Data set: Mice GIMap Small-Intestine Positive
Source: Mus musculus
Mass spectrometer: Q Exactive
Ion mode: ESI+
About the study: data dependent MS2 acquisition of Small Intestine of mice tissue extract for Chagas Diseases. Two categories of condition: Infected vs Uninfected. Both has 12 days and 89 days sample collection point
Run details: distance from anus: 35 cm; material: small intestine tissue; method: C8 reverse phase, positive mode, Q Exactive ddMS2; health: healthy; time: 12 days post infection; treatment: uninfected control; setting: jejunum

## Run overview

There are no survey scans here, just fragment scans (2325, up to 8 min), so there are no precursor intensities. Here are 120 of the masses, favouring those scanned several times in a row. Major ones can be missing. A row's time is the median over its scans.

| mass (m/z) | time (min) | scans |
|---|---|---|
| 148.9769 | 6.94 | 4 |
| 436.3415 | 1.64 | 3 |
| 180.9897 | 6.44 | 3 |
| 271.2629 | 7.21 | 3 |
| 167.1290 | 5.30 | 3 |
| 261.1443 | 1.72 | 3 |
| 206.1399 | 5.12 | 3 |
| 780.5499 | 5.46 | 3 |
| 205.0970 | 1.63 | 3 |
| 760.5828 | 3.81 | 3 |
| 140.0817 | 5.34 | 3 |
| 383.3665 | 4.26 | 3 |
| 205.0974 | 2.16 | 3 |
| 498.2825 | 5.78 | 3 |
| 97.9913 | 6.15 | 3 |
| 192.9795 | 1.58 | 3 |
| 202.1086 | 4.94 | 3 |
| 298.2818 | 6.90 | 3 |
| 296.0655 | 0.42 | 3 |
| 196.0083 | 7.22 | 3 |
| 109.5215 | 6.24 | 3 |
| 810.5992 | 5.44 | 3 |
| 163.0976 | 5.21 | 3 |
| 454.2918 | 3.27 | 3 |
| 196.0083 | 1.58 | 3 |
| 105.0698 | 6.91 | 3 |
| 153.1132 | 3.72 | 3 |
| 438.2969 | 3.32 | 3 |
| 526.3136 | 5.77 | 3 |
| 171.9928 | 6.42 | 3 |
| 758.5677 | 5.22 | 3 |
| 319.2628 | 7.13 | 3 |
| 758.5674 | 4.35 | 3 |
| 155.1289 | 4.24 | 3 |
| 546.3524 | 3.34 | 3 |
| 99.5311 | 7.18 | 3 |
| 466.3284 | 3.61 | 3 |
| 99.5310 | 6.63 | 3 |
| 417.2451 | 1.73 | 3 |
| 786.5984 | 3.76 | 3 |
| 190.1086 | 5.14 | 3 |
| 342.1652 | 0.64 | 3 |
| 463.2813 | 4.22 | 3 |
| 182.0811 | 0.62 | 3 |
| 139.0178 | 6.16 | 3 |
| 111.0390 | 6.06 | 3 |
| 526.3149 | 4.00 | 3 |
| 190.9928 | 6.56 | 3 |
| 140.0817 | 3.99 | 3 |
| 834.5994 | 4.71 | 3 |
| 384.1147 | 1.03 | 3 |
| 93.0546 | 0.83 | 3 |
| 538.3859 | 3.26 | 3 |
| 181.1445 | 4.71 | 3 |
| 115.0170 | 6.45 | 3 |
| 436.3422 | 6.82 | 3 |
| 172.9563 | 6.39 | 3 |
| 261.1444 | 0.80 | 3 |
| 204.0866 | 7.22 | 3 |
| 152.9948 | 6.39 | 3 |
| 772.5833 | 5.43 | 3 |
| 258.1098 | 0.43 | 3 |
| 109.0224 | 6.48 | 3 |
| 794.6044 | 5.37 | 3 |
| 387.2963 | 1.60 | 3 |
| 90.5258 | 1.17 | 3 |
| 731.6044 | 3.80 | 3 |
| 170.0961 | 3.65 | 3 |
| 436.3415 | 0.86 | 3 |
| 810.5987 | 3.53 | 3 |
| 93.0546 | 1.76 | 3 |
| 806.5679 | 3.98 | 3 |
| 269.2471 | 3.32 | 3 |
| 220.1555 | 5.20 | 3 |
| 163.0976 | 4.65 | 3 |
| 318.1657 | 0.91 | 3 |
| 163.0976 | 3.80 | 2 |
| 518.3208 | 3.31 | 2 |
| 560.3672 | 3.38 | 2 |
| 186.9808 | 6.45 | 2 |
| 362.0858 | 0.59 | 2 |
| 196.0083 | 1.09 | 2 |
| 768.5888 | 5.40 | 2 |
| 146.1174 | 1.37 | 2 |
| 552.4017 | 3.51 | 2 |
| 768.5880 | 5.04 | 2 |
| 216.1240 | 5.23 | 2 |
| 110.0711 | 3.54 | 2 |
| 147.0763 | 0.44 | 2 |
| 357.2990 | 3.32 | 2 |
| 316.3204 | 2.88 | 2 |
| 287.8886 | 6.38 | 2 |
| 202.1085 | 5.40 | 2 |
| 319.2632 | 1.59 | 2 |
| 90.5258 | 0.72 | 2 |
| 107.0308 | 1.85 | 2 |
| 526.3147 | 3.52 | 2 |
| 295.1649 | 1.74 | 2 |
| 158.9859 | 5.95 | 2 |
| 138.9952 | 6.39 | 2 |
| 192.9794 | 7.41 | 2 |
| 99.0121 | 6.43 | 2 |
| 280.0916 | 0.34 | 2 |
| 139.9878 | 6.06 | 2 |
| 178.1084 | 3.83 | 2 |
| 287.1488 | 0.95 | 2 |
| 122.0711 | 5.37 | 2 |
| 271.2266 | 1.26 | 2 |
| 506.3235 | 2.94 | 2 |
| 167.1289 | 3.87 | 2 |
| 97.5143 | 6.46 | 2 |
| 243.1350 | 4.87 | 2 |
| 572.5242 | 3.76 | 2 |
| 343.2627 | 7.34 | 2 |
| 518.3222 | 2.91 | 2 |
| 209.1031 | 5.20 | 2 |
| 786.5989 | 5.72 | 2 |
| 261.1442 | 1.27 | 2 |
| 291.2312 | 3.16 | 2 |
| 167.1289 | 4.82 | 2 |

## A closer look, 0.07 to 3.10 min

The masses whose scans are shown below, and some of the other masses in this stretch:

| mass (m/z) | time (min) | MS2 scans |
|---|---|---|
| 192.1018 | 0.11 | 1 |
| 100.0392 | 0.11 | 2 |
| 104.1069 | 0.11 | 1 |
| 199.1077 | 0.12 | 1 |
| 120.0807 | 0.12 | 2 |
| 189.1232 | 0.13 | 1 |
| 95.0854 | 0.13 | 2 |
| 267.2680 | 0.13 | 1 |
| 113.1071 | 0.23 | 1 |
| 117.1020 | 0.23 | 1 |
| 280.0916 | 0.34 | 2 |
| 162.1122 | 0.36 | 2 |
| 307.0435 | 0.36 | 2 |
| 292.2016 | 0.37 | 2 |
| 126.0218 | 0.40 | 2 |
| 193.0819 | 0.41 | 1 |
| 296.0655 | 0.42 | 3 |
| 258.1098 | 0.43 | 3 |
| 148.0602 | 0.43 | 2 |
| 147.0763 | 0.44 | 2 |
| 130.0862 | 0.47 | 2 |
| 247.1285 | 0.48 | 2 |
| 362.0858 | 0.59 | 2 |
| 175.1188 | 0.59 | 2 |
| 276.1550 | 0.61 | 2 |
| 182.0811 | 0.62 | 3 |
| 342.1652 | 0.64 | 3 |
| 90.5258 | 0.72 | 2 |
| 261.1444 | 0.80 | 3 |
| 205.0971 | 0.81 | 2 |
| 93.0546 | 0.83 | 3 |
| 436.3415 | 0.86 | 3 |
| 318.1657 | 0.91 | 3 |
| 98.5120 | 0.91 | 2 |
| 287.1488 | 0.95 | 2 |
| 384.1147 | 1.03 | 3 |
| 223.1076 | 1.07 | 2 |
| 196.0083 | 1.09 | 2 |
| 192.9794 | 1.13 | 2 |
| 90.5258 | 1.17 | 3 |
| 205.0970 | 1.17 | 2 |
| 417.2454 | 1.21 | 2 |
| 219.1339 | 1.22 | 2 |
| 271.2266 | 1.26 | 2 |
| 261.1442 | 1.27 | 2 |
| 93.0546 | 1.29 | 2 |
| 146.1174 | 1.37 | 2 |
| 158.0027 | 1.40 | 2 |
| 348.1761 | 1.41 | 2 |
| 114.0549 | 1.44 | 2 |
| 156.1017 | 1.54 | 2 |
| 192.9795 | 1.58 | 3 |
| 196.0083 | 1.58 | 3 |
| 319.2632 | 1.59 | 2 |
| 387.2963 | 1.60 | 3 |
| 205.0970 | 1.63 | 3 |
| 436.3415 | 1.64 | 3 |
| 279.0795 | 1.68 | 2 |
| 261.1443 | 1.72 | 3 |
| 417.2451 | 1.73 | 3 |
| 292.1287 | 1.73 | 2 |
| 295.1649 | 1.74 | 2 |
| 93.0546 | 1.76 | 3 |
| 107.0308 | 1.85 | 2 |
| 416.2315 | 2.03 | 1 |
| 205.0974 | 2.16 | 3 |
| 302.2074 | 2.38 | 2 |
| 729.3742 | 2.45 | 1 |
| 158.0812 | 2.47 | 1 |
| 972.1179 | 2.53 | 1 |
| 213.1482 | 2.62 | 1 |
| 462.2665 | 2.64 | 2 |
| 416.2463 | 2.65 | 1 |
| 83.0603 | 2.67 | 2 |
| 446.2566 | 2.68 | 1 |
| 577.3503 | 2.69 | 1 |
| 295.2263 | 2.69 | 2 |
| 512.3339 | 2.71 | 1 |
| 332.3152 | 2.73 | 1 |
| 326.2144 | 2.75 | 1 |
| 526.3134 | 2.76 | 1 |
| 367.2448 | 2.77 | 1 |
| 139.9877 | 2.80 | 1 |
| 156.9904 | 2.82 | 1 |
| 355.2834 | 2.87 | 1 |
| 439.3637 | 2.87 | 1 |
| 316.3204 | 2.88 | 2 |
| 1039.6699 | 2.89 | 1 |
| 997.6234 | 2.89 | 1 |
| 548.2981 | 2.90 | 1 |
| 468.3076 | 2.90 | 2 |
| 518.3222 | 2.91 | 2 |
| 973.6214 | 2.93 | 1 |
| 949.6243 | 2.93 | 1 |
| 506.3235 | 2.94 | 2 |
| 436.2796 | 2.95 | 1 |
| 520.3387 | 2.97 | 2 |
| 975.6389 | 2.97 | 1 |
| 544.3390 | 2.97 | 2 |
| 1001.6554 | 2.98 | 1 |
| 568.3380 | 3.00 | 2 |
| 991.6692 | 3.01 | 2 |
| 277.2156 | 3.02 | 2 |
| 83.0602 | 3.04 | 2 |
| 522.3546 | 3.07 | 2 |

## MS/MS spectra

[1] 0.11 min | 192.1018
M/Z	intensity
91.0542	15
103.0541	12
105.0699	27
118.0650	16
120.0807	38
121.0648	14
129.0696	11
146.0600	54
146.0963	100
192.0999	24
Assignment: Composition C11H14NO2+; not identified further.

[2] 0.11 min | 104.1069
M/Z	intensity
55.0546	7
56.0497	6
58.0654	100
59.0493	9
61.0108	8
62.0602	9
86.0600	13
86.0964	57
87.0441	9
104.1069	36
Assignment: Composition C5H14NO+; not identified further.

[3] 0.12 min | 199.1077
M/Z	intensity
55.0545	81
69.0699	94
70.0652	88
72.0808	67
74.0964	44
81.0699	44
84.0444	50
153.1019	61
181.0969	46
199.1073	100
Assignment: Peaks explained: 153.1019 C8H13N2O+, 84.0444 C4H6NO+, 72.0808 C4H10N+, 70.0652 C4H8N+, 69.0699 C5H9+, 55.0545 C4H7+. Composition C9H15N2O3+; not identified further.

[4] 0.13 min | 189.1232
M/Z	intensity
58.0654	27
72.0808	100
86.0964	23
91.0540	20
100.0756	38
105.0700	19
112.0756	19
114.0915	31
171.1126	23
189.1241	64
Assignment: Ion C8H17N2O3+, likely [M+H]+ of C8H16N2O3; structure open.

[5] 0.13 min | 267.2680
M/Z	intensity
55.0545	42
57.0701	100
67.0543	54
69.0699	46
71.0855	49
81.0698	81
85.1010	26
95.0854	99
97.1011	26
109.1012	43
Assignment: [M+H-H2O]+, C18H36O2, O=C(O)CCCCCCCCCCCCCCCCC, stearic acid [level 2] Branching and double-bond position are not determined by this spectrum.

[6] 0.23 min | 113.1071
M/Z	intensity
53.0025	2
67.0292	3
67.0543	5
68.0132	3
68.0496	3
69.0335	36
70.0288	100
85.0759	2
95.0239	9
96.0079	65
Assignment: Tentative composition C6H13N2+. Another ion of the same compound would help confirm this.

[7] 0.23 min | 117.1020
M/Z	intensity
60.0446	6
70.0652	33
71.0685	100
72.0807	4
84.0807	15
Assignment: Composition C5H13N2O+; not identified further. Much of the strong signal is not assigned to this ion.

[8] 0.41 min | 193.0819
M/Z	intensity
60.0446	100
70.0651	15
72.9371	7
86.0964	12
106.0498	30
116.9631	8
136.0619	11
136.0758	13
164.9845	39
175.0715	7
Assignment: Tentative composition C6H13N2O5+.
Candidates for C6H12N2O5 [M+H]+, with the chance of each: H-ser-ser-oh, NC(CO)C(=O)NC(CO)C(=O)O (34%) | none of these (66%)

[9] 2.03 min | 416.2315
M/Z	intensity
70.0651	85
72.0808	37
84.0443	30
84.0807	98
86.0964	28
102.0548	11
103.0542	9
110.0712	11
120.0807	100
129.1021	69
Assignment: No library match. No formula scored well. Low-mass fragments fit 129.1021 C6H13N2O+, 120.0807 C8H10N+, 84.0807 C5H10N+, 72.0808 C4H10N+, 70.0651 C4H8N+. Often a marker: 120.0807 (phenylalanine immonium), 84.0807 (lysine or pipecolate immonium), 70.0651 (proline immonium); isomers are possible.

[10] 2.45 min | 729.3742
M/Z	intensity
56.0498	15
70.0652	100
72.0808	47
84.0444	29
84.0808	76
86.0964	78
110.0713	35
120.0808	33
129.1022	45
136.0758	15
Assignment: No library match. No formula scored well. Low-mass fragments fit 129.1022 C6H13N2O+, 86.0964 C5H12N+, 84.0808 C5H10N+, 72.0808 C4H10N+, 70.0652 C4H8N+. Often a marker: 86.0964 (leucine or isoleucine immonium), 84.0808 (lysine or pipecolate immonium), 70.0652 (proline immonium); isomers are possible.

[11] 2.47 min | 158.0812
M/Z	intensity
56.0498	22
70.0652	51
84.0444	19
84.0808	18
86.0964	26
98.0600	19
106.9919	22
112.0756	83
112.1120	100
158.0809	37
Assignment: Fragments: 112.0756 C6H10NO+, 86.0964 C5H12N+, 70.0652 C4H8N+. Composition C7H12NO3+; not identified further.

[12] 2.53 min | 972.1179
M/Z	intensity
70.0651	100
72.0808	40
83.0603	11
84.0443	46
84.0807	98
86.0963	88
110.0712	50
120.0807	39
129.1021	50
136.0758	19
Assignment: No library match. No formula scored well. Low-mass fragments fit 129.1021 C6H13N2O+, 110.0712 C5H8N3+, 86.0963 C5H12N+, 84.0807 C5H10N+, 70.0651 C4H8N+. Often a marker: 110.0712 (histidine immonium), 86.0963 (leucine or isoleucine immonium), 84.0807 (lysine or pipecolate immonium); isomers are possible.

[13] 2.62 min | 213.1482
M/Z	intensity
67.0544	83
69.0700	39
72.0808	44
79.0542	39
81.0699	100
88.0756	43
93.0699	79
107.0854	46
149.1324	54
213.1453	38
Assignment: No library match. No formula scored well. Mass differences fit CH2O2 + H2O to 149.1324. Low-mass fragments fit 149.1324 C11H17+, 107.0854 C8H11+, 93.0699 C7H9+, 81.0699 C6H9+, 67.0544 C5H7+.

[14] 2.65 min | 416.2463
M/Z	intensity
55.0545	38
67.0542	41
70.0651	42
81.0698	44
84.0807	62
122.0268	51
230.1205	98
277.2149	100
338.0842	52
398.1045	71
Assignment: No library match. No formula scored well. Low-mass fragments fit 84.0807 C5H10N+, 81.0698 C6H9+, 70.0651 C4H8N+, 67.0542 C5H7+, 55.0545 C4H7+. Often a marker: 84.0807 (lysine or pipecolate immonium), 70.0651 (proline immonium); isomers are possible.

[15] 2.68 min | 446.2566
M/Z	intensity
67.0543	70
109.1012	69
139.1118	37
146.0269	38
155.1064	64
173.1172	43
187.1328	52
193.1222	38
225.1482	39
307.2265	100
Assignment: Tentative composition C22H40NO6S+.

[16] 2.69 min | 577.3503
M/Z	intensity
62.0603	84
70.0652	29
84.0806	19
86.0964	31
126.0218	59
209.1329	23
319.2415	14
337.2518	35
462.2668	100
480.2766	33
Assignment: Tentative composition C28H53N2O8S+.
Candidates for C28H49NO8S [M+NH4]+, with the chance of each: CC(CCC(=O)NCCS(=O)(=O)O)C1CCC2C3C(O)CC4CC(OCCO)CCC4(C)C3CC(O)C12C (in silico) (12%) | none of these (88%)

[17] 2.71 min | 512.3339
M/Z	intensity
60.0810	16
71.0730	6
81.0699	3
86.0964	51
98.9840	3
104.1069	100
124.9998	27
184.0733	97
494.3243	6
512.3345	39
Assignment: Tentatively the lipid LPC 16:0;O (C24H50NO8P, [M+H]+).

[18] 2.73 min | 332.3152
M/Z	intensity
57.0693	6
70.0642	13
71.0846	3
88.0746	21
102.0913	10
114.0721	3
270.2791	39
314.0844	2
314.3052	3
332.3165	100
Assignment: Composition C19H42NO3+; not identified further. A better scan would help confirm this.
Candidates for C19H42NO3 [M]+, with the chance of each: CCCCCCCCCCCCCCC[N+](O)(CCO)CCO (in silico) (13%) | none of these (87%)

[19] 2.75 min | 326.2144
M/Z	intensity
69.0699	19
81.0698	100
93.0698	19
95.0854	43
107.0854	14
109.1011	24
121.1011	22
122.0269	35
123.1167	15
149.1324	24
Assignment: [M+H]+ of C18H31NO2S, probably S-farnesylcysteine, CC(C)=CCCC(C)=CCCC(C)=CCSCC(N)C(=O)O.
Candidates for C18H31NO2S [M+H]+, with the chance of each: S-farnesylcysteine, CC(C)=CCCC(C)=CCCC(C)=CCSCC(N)C(=O)O (70%) | CC(C)=CCCC(C)=CCCC(C)=CCNC(CS)C(=O)O (8%) | none of these (22%)

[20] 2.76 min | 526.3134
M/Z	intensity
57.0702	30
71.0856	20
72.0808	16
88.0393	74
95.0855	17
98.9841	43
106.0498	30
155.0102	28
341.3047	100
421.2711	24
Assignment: Peaks explained: 341.3047 C21H41O3+, 155.0102 C3H8O5P+, 106.0498 C3H8NO3+, 98.9841 H4O4P+, 88.0393 C3H6NO2+, 57.0702 C4H9+. Tentatively the lipid LPS 18:0 (C24H48NO9P, [M+H]+).

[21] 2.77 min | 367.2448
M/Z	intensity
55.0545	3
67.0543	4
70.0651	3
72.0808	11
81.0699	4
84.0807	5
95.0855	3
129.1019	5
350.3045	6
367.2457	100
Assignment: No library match. No formula scored well. Low-mass fragments fit 129.1019 C6H13N2O+, 84.0807 C5H10N+, 81.0699 C6H9+, 72.0808 C4H10N+, 67.0543 C5H7+. Often a marker: 84.0807 (lysine or pipecolate immonium); isomers are possible.

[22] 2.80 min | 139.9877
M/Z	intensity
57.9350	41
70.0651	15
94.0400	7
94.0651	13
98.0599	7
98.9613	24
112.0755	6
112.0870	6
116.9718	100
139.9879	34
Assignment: Likely inorganic or metal-containing ion. A better scan would help confirm this.

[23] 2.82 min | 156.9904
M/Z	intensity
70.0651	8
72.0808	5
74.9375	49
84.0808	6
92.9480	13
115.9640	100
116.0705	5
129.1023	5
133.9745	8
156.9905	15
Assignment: Likely inorganic or metal-containing ion.

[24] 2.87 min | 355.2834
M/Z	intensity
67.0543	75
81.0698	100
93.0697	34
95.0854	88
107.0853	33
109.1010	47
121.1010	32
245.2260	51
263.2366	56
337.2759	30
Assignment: Assigned ions: 263.2366 C18H31O+, 245.2260 C18H29+, 109.1010 C8H13+, 95.0854 C7H11+, 81.0698 C6H9+, 67.0543 C5H7+. Ion C21H39O4+, likely [M+H]+ of C21H38O4; structure open.

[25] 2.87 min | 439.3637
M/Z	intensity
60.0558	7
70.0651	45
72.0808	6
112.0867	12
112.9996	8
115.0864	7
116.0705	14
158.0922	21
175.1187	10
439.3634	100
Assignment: Assigned ions: 158.0922 C6H12N3O2+, 70.0651 C4H8N+. Tentatively the lipid FA 18:1 amide of arginine (C24H46N4O3, [M+H]+).

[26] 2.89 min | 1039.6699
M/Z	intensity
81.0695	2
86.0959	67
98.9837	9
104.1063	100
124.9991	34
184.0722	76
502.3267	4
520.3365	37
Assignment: Tentative composition C52H101N2O14P2+.

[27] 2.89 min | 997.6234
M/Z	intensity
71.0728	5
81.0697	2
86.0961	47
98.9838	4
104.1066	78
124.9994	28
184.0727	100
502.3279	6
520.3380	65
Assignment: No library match. No formula scored well. Low-mass fragments fit 104.1066 C5H14NO+, 86.0961 C5H12N+. Often a marker: 104.1066 (choline); isomers are possible.

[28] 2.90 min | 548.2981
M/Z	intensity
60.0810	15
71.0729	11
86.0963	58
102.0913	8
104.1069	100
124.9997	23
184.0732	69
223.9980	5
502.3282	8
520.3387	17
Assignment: Tentative composition C26H47NO9P+. The call may need more than this one scan.

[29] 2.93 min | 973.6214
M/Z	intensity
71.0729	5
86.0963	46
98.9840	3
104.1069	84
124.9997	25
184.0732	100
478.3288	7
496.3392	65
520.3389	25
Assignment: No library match. No formula scored well. Low-mass fragments fit 104.1069 C5H14NO+, 86.0963 C5H12N+. Often a marker: 104.1069 (choline); isomers are possible.

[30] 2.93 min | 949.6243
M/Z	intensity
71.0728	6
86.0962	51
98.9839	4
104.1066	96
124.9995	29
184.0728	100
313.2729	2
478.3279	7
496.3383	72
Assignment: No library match. No formula scored well. Low-mass fragments fit 104.1066 C5H14NO+, 86.0962 C5H12N+. Often a marker: 104.1066 (choline); isomers are possible.

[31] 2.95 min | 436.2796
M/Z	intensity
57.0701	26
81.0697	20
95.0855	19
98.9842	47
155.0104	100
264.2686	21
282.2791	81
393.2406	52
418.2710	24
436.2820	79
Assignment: Peaks explained: 418.2710 C21H41NO5P+, 393.2406 C19H38O6P+, 282.2791 C18H36NO+, 155.0104 C3H8O5P+, 98.9842 H4O4P+, 57.0701 C4H9+. Probably LPE 16:0, C21H44NO7P, as [M+H-H2O]+.

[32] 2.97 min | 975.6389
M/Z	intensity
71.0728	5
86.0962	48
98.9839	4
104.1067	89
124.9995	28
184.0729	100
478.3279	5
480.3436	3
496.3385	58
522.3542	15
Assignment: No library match. No formula scored well. Low-mass fragments fit 104.1067 C5H14NO+, 86.0962 C5H12N+. Often a marker: 104.1067 (choline); isomers are possible.

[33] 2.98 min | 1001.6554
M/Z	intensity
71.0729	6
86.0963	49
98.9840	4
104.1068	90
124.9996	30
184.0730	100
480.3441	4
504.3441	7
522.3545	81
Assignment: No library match. No formula scored well. Low-mass fragments fit 104.1068 C5H14NO+, 86.0963 C5H12N+. Often a marker: 104.1068 (choline); isomers are possible.

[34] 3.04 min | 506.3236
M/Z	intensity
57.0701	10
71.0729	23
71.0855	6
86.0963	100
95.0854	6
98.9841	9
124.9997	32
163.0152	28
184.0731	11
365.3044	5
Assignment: Fragments: 124.9997 C2H6O4P+, 86.0963 C5H12N+. Tentative composition C25H49NO7P+. Likely class: Glycerophospholipids.

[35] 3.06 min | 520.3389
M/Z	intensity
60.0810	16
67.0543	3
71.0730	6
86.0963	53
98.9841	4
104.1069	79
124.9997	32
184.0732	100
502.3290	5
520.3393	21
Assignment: [M+H]+ of LPC 18:2, C26H50NO7P (rule-based lipid annotation).

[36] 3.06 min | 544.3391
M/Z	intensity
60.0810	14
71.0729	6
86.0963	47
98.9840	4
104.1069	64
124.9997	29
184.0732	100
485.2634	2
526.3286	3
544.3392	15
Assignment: Tentatively the lipid LPC 20:4 (C28H50NO7P, [M+H]+).

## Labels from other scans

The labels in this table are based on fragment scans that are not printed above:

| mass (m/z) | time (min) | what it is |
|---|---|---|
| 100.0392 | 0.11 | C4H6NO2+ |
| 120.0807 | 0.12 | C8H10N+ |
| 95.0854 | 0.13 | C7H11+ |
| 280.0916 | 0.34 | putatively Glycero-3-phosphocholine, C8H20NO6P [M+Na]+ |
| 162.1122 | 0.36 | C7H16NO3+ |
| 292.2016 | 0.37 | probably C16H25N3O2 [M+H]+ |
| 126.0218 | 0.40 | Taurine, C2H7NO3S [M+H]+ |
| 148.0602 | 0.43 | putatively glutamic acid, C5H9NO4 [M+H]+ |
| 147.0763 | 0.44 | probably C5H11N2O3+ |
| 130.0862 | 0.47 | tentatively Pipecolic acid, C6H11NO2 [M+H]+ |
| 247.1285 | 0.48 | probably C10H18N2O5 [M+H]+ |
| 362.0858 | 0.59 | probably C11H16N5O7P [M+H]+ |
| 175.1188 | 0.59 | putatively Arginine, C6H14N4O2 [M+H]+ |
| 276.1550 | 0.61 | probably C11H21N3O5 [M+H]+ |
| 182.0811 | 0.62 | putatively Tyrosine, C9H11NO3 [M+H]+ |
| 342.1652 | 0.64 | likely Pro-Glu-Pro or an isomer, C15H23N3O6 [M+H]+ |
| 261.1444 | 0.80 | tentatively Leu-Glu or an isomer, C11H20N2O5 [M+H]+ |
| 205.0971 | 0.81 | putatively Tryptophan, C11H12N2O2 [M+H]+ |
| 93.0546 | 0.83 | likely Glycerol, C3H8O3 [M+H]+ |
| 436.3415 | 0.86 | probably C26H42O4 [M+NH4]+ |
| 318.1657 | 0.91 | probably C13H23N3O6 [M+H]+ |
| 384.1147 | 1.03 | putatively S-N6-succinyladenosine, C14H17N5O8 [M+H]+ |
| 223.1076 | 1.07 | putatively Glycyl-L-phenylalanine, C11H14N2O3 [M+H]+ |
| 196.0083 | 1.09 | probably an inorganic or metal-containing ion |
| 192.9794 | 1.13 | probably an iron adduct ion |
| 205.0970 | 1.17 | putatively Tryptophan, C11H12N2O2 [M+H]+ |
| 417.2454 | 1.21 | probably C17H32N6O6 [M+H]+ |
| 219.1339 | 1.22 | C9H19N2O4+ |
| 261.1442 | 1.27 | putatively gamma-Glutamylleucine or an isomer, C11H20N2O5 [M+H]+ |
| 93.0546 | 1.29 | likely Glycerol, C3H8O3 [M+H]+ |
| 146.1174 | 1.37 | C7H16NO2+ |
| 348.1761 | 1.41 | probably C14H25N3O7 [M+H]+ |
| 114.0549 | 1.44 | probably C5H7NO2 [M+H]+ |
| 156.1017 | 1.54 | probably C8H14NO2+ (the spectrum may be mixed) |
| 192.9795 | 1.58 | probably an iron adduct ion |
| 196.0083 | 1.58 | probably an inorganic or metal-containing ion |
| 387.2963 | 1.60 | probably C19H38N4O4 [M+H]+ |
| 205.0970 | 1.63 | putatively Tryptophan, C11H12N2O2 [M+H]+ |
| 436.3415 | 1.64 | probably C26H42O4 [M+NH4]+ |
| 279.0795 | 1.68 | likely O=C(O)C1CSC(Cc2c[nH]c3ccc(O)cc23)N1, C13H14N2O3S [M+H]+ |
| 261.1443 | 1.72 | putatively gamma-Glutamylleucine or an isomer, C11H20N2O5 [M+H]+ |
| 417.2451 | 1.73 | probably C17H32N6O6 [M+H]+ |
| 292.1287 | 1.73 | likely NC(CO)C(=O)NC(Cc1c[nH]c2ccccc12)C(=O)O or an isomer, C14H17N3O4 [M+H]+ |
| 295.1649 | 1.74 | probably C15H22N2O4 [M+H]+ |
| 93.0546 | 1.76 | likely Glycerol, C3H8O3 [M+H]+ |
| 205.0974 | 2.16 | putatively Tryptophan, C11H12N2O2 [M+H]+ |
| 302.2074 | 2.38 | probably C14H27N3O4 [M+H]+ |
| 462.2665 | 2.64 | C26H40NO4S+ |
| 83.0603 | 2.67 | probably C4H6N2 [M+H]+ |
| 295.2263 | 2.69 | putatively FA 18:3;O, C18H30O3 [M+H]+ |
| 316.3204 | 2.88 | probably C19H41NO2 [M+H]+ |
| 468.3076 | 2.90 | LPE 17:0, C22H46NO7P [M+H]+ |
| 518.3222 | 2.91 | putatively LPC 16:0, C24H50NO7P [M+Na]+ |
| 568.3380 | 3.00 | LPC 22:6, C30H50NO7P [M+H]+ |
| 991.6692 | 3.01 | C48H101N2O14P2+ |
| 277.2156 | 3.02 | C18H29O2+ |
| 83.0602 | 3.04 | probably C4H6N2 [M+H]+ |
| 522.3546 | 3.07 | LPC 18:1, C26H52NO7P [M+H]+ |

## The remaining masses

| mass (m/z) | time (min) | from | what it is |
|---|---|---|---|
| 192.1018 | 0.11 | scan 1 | C11H14NO2+ |
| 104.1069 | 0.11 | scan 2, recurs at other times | C5H14NO+ (perhaps background, or a peak's tail) |
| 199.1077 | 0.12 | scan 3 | C9H15N2O3+ |
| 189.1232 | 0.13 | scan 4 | probably C8H16N2O3 [M+H]+ |
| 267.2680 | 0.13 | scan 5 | putatively stearic acid or an isomer, C18H36O2 [M+H-H2O]+ |
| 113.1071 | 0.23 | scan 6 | tentatively C6H13N2+ |
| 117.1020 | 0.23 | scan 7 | probably C5H13N2O+ (the spectrum may be mixed) |
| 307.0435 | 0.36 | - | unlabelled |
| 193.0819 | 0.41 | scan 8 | tentatively C6H13N2O5+ |
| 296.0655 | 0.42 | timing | probably [M+K]+ of the molecule that gives 280.0916 (putatively Glycero-3-phosphocholine) |
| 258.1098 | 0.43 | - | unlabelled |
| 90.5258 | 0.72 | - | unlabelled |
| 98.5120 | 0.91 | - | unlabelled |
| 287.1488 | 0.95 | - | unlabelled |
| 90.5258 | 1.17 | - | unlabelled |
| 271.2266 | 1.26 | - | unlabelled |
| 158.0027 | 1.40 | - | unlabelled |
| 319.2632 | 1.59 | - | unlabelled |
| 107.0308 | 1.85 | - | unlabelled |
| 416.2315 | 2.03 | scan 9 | unlabelled |
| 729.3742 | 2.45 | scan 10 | unlabelled |
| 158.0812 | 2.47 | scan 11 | C7H12NO3+ |
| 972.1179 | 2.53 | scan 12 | unlabelled |
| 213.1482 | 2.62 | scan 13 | unlabelled |
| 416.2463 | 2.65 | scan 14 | unlabelled |
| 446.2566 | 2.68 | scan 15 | tentatively C22H40NO6S+ |
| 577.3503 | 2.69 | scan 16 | tentatively C28H53N2O8S+ |
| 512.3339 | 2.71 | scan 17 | tentatively LPC 16:0;O, C24H50NO8P [M+H]+ |
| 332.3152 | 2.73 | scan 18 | probably C19H42NO3+ |
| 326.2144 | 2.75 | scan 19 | likely S-farnesylcysteine, C18H31NO2S [M+H]+ |
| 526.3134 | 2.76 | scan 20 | tentatively LPS 18:0, C24H48NO9P [M+H]+ |
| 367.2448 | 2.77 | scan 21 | unlabelled |
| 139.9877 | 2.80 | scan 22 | probably an inorganic or metal-containing ion |
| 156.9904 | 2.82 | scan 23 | probably an inorganic or metal-containing ion |
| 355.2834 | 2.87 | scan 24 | probably C21H38O4 [M+H]+ |
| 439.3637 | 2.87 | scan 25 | tentatively FA 18:1 amide of arginine, C24H46N4O3 [M+H]+ |
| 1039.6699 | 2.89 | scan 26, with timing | probably [2M+H]+ of the molecule that gives 520.3387 (LPC 18:2) |
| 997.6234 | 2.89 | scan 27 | unlabelled |
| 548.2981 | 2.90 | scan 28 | tentatively C26H47NO9P+ |
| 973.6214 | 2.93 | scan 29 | unlabelled |
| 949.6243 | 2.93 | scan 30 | unlabelled |
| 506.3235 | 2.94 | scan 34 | tentatively C25H49NO7P+ |
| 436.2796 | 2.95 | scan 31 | likely LPE 16:0, C21H44NO7P [M+H-H2O]+ |
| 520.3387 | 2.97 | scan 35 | LPC 18:2, C26H50NO7P [M+H]+ |
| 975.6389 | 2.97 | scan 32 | unlabelled |
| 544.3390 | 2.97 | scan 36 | tentatively LPC 20:4, C28H50NO7P [M+H]+ |
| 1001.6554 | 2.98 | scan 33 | unlabelled |

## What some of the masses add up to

- At 0.34 min, 2 masses probably come from one molecule, putatively Glycero-3-phosphocholine (C8H20NO6P): 280.0916 [M+Na]+ and 296.0655 [M+K]+.
- At 2.97 min, 2 masses probably come from one molecule, LPC 18:2 (C26H50NO7P): 520.3387 [M+H]+ and 1039.6699 [2M+H]+.